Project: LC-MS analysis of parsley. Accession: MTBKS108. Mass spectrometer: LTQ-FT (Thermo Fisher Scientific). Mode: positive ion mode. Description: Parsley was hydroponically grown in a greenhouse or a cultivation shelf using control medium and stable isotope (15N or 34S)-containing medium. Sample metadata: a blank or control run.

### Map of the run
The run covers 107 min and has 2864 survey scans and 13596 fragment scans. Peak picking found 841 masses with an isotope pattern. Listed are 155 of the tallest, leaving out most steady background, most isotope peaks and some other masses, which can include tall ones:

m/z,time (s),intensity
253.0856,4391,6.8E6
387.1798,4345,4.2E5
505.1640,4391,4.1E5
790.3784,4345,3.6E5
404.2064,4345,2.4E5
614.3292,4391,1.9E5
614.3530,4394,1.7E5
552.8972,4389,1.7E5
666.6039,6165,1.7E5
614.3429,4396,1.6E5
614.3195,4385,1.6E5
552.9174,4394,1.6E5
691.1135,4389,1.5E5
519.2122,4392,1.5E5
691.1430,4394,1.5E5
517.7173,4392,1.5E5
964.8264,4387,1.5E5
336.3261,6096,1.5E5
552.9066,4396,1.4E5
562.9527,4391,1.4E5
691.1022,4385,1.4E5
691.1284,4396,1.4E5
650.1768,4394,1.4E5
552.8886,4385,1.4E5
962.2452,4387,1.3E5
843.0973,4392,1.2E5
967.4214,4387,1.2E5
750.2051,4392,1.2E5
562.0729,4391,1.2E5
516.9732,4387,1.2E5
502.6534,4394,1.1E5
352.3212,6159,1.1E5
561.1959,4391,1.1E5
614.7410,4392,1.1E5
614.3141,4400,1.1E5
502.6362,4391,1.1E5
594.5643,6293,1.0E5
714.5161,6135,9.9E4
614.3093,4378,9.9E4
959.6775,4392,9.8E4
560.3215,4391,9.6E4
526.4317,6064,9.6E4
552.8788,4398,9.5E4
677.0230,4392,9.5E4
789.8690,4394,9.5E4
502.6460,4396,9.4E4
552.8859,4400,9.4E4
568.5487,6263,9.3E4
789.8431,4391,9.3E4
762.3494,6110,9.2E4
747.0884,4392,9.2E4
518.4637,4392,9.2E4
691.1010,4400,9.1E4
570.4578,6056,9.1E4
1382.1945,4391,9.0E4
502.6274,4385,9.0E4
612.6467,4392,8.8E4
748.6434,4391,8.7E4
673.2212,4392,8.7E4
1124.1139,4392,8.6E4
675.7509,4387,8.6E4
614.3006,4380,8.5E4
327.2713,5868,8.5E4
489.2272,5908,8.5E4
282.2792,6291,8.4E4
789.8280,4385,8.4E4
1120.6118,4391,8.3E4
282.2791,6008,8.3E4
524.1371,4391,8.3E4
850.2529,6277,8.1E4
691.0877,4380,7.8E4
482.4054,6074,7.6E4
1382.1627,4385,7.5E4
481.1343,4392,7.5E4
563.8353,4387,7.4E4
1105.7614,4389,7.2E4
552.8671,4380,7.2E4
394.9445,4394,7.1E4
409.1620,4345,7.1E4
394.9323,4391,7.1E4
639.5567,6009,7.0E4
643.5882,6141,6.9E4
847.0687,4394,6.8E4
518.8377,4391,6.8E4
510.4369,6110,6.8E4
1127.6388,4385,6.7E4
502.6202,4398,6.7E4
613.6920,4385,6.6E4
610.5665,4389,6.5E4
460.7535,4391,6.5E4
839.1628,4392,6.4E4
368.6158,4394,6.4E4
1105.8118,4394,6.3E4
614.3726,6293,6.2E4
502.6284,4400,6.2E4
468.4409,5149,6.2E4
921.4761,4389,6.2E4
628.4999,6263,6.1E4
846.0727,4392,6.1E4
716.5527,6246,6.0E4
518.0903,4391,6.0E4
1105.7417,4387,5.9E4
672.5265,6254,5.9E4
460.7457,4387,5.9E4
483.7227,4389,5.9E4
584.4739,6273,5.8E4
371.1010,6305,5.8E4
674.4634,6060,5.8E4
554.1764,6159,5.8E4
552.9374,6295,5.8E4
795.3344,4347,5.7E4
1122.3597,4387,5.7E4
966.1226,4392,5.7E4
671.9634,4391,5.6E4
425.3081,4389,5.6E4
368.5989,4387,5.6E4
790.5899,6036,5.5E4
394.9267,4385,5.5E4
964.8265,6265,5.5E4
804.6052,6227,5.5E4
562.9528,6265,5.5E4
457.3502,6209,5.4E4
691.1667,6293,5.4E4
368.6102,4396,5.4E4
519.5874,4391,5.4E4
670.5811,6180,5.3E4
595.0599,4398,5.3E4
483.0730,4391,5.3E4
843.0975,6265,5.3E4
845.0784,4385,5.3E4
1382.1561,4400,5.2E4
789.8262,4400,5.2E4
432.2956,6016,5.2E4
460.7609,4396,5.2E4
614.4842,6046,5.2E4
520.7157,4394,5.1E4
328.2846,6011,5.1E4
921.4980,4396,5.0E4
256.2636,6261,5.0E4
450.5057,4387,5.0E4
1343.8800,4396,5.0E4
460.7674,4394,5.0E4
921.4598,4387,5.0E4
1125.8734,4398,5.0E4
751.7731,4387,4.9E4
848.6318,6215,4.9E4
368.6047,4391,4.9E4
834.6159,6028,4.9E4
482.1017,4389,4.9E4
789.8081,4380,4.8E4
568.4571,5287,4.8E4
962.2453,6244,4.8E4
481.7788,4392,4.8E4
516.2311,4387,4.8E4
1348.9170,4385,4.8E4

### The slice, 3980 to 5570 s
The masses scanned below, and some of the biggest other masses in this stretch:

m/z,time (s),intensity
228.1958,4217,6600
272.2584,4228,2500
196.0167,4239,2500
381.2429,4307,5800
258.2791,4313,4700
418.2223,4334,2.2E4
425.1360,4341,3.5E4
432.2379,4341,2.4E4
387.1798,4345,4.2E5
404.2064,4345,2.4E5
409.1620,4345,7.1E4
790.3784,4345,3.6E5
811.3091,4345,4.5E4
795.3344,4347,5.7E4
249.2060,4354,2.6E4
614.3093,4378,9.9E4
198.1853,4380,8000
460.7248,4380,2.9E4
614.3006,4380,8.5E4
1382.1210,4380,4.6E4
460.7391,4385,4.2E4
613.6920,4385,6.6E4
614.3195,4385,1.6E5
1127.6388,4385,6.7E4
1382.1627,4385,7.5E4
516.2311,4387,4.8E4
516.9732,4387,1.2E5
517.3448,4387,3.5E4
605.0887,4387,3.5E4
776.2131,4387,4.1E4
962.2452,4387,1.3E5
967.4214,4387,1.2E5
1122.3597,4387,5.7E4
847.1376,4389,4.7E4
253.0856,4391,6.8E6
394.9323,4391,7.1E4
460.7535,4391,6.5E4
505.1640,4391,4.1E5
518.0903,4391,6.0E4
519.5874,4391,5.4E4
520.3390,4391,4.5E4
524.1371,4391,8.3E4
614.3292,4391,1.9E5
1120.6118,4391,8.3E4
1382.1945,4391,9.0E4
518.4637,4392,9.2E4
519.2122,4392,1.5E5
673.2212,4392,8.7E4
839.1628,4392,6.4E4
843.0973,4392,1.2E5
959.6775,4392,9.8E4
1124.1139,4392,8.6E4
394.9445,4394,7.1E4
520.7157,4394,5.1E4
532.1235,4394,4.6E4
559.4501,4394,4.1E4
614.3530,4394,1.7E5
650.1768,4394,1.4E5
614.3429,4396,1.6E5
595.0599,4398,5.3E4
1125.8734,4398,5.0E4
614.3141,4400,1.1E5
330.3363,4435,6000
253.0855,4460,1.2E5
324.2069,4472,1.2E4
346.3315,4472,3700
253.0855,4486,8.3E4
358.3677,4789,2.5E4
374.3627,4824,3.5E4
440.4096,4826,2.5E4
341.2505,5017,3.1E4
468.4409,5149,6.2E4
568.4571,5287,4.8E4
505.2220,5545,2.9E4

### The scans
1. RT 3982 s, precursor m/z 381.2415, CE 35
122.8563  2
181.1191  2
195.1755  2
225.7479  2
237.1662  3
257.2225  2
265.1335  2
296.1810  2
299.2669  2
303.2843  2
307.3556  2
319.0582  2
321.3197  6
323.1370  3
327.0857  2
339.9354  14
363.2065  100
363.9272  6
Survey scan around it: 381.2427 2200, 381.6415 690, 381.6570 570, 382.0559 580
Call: Not annotated.

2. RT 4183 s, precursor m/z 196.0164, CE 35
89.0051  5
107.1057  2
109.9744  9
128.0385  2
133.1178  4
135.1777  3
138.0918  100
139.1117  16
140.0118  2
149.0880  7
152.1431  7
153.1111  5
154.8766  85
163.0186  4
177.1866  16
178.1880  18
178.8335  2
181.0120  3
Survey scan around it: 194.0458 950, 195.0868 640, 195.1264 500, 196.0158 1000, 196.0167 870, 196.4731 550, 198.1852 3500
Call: Unassigned. The spectrum may be mixed.

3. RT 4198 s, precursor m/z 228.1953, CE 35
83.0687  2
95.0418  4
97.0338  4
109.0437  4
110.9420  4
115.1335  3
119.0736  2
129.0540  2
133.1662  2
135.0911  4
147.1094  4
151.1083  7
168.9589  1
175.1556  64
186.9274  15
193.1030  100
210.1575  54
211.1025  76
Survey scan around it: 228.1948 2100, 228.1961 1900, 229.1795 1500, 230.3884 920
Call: Best ion formula, uncertain: C13H26NO2+. A better scan would help confirm this. Some main peaks are unassigned, so the spectrum may be mixed.

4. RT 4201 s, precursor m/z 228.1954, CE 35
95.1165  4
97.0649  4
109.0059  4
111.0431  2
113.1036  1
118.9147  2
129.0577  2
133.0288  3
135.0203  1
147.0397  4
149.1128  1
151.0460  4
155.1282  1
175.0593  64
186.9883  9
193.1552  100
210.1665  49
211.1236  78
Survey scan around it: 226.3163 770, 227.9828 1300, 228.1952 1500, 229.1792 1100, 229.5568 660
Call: Best ion formula, uncertain: C13H26NO2+. A better scan would help confirm this. Some main peaks are unassigned, so the spectrum may be mixed.

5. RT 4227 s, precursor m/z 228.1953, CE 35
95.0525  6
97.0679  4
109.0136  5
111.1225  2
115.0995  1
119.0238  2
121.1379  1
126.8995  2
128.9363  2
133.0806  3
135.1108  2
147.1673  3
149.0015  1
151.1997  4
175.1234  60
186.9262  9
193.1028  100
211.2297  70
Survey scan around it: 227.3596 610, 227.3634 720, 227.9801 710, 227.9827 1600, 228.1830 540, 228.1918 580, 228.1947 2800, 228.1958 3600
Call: Best ion formula, uncertain: C13H26NO2+. Some main peaks are unassigned, so the spectrum may be mixed. The spectrum may be mixed.

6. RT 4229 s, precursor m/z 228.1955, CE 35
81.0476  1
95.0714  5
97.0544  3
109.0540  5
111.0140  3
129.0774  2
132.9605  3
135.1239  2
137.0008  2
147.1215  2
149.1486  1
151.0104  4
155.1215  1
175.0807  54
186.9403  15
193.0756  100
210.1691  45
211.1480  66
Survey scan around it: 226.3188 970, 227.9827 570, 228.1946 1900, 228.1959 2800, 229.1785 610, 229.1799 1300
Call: Best ion formula, uncertain: C13H26NO2+. Some main peaks are unassigned, so the spectrum may be mixed.

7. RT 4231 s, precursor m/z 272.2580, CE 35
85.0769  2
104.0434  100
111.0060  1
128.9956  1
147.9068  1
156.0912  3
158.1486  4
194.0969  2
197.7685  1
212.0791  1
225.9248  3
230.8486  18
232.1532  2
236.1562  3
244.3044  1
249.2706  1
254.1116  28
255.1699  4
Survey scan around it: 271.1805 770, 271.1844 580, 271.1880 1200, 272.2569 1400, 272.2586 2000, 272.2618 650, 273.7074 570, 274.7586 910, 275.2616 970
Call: Best ion formula, uncertain: C16H34NO2+. Some main peaks are unassigned, so the spectrum may be mixed. The spectrum may be mixed.

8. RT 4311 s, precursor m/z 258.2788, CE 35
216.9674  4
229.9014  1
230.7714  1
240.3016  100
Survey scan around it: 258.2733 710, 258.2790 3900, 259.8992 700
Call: Best ion formula, uncertain: C16H36NO+. Some main peaks are unassigned, so the spectrum may be mixed.

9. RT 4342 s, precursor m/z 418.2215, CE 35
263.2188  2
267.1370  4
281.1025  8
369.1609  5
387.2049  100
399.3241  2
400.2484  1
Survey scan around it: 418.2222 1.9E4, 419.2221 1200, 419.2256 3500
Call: Candidate ion formulas, none certain: C23H32NO6+, score 0.61. If C23H32NO6+: assigned product ions: 281.1025 C14H17O6+, 267.1370 C18H19O2+.

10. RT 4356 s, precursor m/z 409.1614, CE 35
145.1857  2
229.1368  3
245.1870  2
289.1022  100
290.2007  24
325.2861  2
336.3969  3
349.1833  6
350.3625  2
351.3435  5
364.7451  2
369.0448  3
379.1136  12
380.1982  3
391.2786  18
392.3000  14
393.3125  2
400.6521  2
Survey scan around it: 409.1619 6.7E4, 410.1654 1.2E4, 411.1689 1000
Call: Best ion formula, uncertain: C22H26NaO6+.

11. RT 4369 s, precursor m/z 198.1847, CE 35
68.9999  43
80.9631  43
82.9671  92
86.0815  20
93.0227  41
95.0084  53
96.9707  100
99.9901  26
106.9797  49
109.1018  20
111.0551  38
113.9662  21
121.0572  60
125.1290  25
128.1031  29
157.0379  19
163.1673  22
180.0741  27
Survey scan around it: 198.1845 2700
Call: Fragments with one fitting formula: 109.1018 C8H13+.

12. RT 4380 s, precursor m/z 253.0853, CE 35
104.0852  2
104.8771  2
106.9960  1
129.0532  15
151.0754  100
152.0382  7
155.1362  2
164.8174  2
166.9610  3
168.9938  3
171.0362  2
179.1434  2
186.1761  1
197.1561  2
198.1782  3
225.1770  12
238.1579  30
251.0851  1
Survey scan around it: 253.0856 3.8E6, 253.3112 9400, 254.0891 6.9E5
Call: Candidate ion formulas, none certain: C16H13O3+, score 0.10.

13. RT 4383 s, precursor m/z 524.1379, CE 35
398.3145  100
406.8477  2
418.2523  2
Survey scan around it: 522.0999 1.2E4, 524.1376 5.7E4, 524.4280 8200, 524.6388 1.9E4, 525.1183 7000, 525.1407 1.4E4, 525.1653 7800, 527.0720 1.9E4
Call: Reads as multiply charged ion. Another ion of the same compound would help confirm this. Confidence 0.90.

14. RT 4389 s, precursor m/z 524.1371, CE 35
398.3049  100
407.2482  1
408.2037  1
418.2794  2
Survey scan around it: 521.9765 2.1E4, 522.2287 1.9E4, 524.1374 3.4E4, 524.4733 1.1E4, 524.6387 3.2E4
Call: Reads as multiply charged ion. Another ion of the same compound would help confirm this. Confidence 0.90. The spectrum may be mixed.

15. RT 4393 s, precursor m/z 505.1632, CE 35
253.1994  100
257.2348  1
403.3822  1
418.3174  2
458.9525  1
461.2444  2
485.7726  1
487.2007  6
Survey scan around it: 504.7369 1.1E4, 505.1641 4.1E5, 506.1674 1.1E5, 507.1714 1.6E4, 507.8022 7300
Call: Candidate ion formulas, none certain: C24H29N2O8S+, score 0.14.

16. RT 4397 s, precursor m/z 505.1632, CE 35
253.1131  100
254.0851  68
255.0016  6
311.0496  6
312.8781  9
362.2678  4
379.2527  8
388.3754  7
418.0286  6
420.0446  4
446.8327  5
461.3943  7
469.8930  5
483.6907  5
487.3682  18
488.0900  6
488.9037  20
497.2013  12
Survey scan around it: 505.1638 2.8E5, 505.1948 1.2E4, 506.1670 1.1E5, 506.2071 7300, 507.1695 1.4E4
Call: Candidate ion formulas, none certain: C24H29N2O8S+, score 0.12.

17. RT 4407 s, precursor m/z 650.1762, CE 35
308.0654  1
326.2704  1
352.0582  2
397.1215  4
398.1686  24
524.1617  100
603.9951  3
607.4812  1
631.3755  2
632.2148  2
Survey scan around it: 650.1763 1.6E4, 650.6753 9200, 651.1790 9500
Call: Candidate ion formulas, none certain: C26H38NO14P2+, score 0.20.

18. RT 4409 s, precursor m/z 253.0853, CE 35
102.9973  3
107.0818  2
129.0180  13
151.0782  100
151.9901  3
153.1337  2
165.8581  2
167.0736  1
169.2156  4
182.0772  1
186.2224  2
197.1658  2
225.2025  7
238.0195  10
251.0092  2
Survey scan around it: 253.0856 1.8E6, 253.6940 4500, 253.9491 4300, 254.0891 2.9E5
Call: Candidate ion formulas, none certain: C8H17N2O5S+, score 0.31.

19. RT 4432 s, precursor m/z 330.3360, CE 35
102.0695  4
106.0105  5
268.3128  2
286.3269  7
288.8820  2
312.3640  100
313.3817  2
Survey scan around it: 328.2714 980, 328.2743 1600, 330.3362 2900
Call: Best ion formula, uncertain: C20H44NO2+. Some main peaks are unassigned, so the spectrum may be mixed.

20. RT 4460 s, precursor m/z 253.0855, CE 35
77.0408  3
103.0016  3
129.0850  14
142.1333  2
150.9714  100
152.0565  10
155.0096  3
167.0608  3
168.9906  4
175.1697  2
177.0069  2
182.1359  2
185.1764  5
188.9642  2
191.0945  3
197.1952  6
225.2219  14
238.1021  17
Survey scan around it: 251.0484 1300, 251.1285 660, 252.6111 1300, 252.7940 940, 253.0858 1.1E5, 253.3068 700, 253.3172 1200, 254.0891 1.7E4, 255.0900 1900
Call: Best ion formula, uncertain: C16H13O3+. A better scan would help confirm this. Some main peaks are unassigned, so the spectrum may be mixed.

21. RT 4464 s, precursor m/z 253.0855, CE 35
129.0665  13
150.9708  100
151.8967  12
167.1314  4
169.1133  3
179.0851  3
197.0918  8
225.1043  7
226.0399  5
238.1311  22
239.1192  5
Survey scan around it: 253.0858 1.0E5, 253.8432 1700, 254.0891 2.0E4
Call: Best ion formula, uncertain: C16H13O3+. A better scan would help confirm this.

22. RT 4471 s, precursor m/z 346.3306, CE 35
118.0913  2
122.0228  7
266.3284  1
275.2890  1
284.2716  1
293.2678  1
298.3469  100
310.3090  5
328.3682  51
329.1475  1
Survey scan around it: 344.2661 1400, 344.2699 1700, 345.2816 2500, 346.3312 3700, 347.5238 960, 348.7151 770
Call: Best ion formula, uncertain: C20H44NO3+.

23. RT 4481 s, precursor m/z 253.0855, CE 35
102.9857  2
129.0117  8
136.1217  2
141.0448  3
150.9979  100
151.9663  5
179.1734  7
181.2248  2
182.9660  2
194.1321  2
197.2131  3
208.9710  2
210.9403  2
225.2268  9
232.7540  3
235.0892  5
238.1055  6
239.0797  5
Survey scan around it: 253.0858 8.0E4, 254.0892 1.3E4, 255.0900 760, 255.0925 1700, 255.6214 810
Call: Best ion formula, uncertain: C16H13O3+. A better scan would help confirm this. Some main peaks are unassigned, so the spectrum may be mixed.

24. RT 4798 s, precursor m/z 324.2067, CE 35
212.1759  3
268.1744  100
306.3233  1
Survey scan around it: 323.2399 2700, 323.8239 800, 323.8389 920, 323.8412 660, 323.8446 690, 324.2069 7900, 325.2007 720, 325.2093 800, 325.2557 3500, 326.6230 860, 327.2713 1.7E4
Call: Best ion formula, uncertain: C20H26N3O+. A better scan would help confirm this. Some main peaks are unassigned, so the spectrum may be mixed.

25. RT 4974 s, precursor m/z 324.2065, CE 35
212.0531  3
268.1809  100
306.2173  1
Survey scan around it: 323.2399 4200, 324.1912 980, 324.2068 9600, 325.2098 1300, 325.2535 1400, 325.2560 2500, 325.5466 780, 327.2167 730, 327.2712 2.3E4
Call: Best ion formula, uncertain: C20H26N3O+. Confidence 0.89.
Peaks: m/z 268.1809 C17H22N3+

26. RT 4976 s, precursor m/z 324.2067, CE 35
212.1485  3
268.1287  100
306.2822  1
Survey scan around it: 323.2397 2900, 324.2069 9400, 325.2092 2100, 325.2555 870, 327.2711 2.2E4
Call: Best ion formula, uncertain: C20H26N3O+. A better scan would help confirm this. Some main peaks are unassigned, so the spectrum may be mixed.

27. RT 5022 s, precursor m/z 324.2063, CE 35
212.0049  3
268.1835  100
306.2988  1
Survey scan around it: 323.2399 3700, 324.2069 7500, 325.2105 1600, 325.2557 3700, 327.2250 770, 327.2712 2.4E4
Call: Best ion formula, uncertain: C20H26N3O+.

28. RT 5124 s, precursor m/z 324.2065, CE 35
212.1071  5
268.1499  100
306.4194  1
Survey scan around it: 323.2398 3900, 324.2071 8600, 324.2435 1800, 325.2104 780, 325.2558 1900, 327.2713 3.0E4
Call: Composition C20H26N3O+; not identified further. A better scan would help confirm this. Some main peaks are unassigned, so the spectrum may be mixed.

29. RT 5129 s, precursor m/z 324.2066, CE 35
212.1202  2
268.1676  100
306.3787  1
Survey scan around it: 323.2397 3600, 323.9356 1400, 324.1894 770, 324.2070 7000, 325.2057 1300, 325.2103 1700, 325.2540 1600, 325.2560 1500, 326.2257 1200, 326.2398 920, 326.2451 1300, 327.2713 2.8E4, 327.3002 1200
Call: Composition C20H26N3O+; not identified further. A better scan would help confirm this.

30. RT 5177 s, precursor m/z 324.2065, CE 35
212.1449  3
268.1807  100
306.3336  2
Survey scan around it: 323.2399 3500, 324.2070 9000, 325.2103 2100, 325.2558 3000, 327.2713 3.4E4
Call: Best ion formula, uncertain: C20H26N3O+. Confidence 0.89.
Peaks: m/z 268.1807 C17H22N3+

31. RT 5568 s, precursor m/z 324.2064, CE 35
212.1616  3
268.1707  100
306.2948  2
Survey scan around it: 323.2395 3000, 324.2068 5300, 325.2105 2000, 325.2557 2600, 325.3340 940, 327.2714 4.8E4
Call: Best ion formula, uncertain: C20H26N3O+. A better scan would help confirm this. Confidence 0.82.
Peaks: m/z 268.1707 C18H22NO+

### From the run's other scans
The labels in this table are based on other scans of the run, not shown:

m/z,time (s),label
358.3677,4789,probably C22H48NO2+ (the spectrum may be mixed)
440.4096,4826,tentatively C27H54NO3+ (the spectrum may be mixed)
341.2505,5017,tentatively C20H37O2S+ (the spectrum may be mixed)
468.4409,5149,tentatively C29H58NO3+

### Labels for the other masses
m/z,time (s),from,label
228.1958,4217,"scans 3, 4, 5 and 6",tentatively C13H26NO2+ (the spectrum may be mixed)
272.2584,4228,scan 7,tentatively C16H34NO2+ (the spectrum may be mixed)
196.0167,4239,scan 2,not assigned
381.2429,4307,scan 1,not assigned
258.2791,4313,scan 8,tentatively C16H36NO+ (the spectrum may be mixed)
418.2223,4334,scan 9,not assigned
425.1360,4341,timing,probably [M+K]+ of the molecule that gives 409.1620 (tentatively C22H26O6)
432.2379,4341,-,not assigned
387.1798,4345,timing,probably [M+H]+ of the molecule that gives 409.1620 (tentatively C22H26O6)
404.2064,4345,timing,probably [M+NH4]+ of the molecule that gives 409.1620 (tentatively C22H26O6)
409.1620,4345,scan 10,"tentatively C22H26NaO6+, which with 387.1798, 404.2064, 425.1360, 795.3344 and 811.3091 fits [M+Na]+ of C22H26O6"
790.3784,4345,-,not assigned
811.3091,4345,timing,probably [2M+K]+ of the molecule that gives 409.1620 (tentatively C22H26O6)
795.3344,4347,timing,probably [2M+Na]+ of the molecule that gives 409.1620 (tentatively C22H26O6)
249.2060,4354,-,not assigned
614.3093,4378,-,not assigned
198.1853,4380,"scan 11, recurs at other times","not assigned (perhaps background, or a peak's tail)"
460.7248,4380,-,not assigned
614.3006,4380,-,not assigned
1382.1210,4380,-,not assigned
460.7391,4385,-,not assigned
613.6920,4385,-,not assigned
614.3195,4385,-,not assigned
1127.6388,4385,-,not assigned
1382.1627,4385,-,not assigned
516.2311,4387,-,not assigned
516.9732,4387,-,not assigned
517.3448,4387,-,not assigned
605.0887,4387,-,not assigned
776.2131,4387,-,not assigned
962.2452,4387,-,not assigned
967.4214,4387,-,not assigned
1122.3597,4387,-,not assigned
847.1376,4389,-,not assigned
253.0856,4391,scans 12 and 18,not assigned
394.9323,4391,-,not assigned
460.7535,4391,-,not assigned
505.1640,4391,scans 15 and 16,not assigned
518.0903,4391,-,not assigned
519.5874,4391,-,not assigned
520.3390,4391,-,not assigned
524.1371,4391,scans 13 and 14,probably a multiply charged ion
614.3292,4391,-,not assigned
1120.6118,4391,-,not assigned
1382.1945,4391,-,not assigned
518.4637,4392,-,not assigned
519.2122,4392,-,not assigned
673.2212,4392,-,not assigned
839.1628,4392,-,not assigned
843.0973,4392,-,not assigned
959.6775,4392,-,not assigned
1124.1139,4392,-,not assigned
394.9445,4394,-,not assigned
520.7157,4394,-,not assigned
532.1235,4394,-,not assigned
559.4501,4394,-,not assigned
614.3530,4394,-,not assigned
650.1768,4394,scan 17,not assigned
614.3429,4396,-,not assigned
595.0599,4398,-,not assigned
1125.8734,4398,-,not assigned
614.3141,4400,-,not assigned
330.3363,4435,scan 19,tentatively C20H44NO2+ (the spectrum may be mixed)
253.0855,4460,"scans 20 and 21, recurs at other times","tentatively C16H13O3+ (the spectrum may be mixed) (perhaps background, or a peak's tail)"
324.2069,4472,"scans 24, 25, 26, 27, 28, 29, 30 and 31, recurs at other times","tentatively C20H26N3O+ (the spectrum may be mixed) (perhaps background, or a peak's tail)"
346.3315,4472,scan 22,tentatively C20H44NO3+
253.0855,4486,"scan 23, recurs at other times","tentatively C16H13O3+ (the spectrum may be mixed) (perhaps background, or a peak's tail)"
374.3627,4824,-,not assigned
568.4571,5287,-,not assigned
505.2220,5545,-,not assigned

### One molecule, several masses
- At 4345 s, 6 masses probably come from one molecule, C22H26O6: 409.1620 [M+Na]+, 387.1798 [M+H]+, 404.2064 [M+NH4]+, 425.1360 [M+K]+, 795.3344 [2M+Na]+ and 811.3091 [2M+K]+.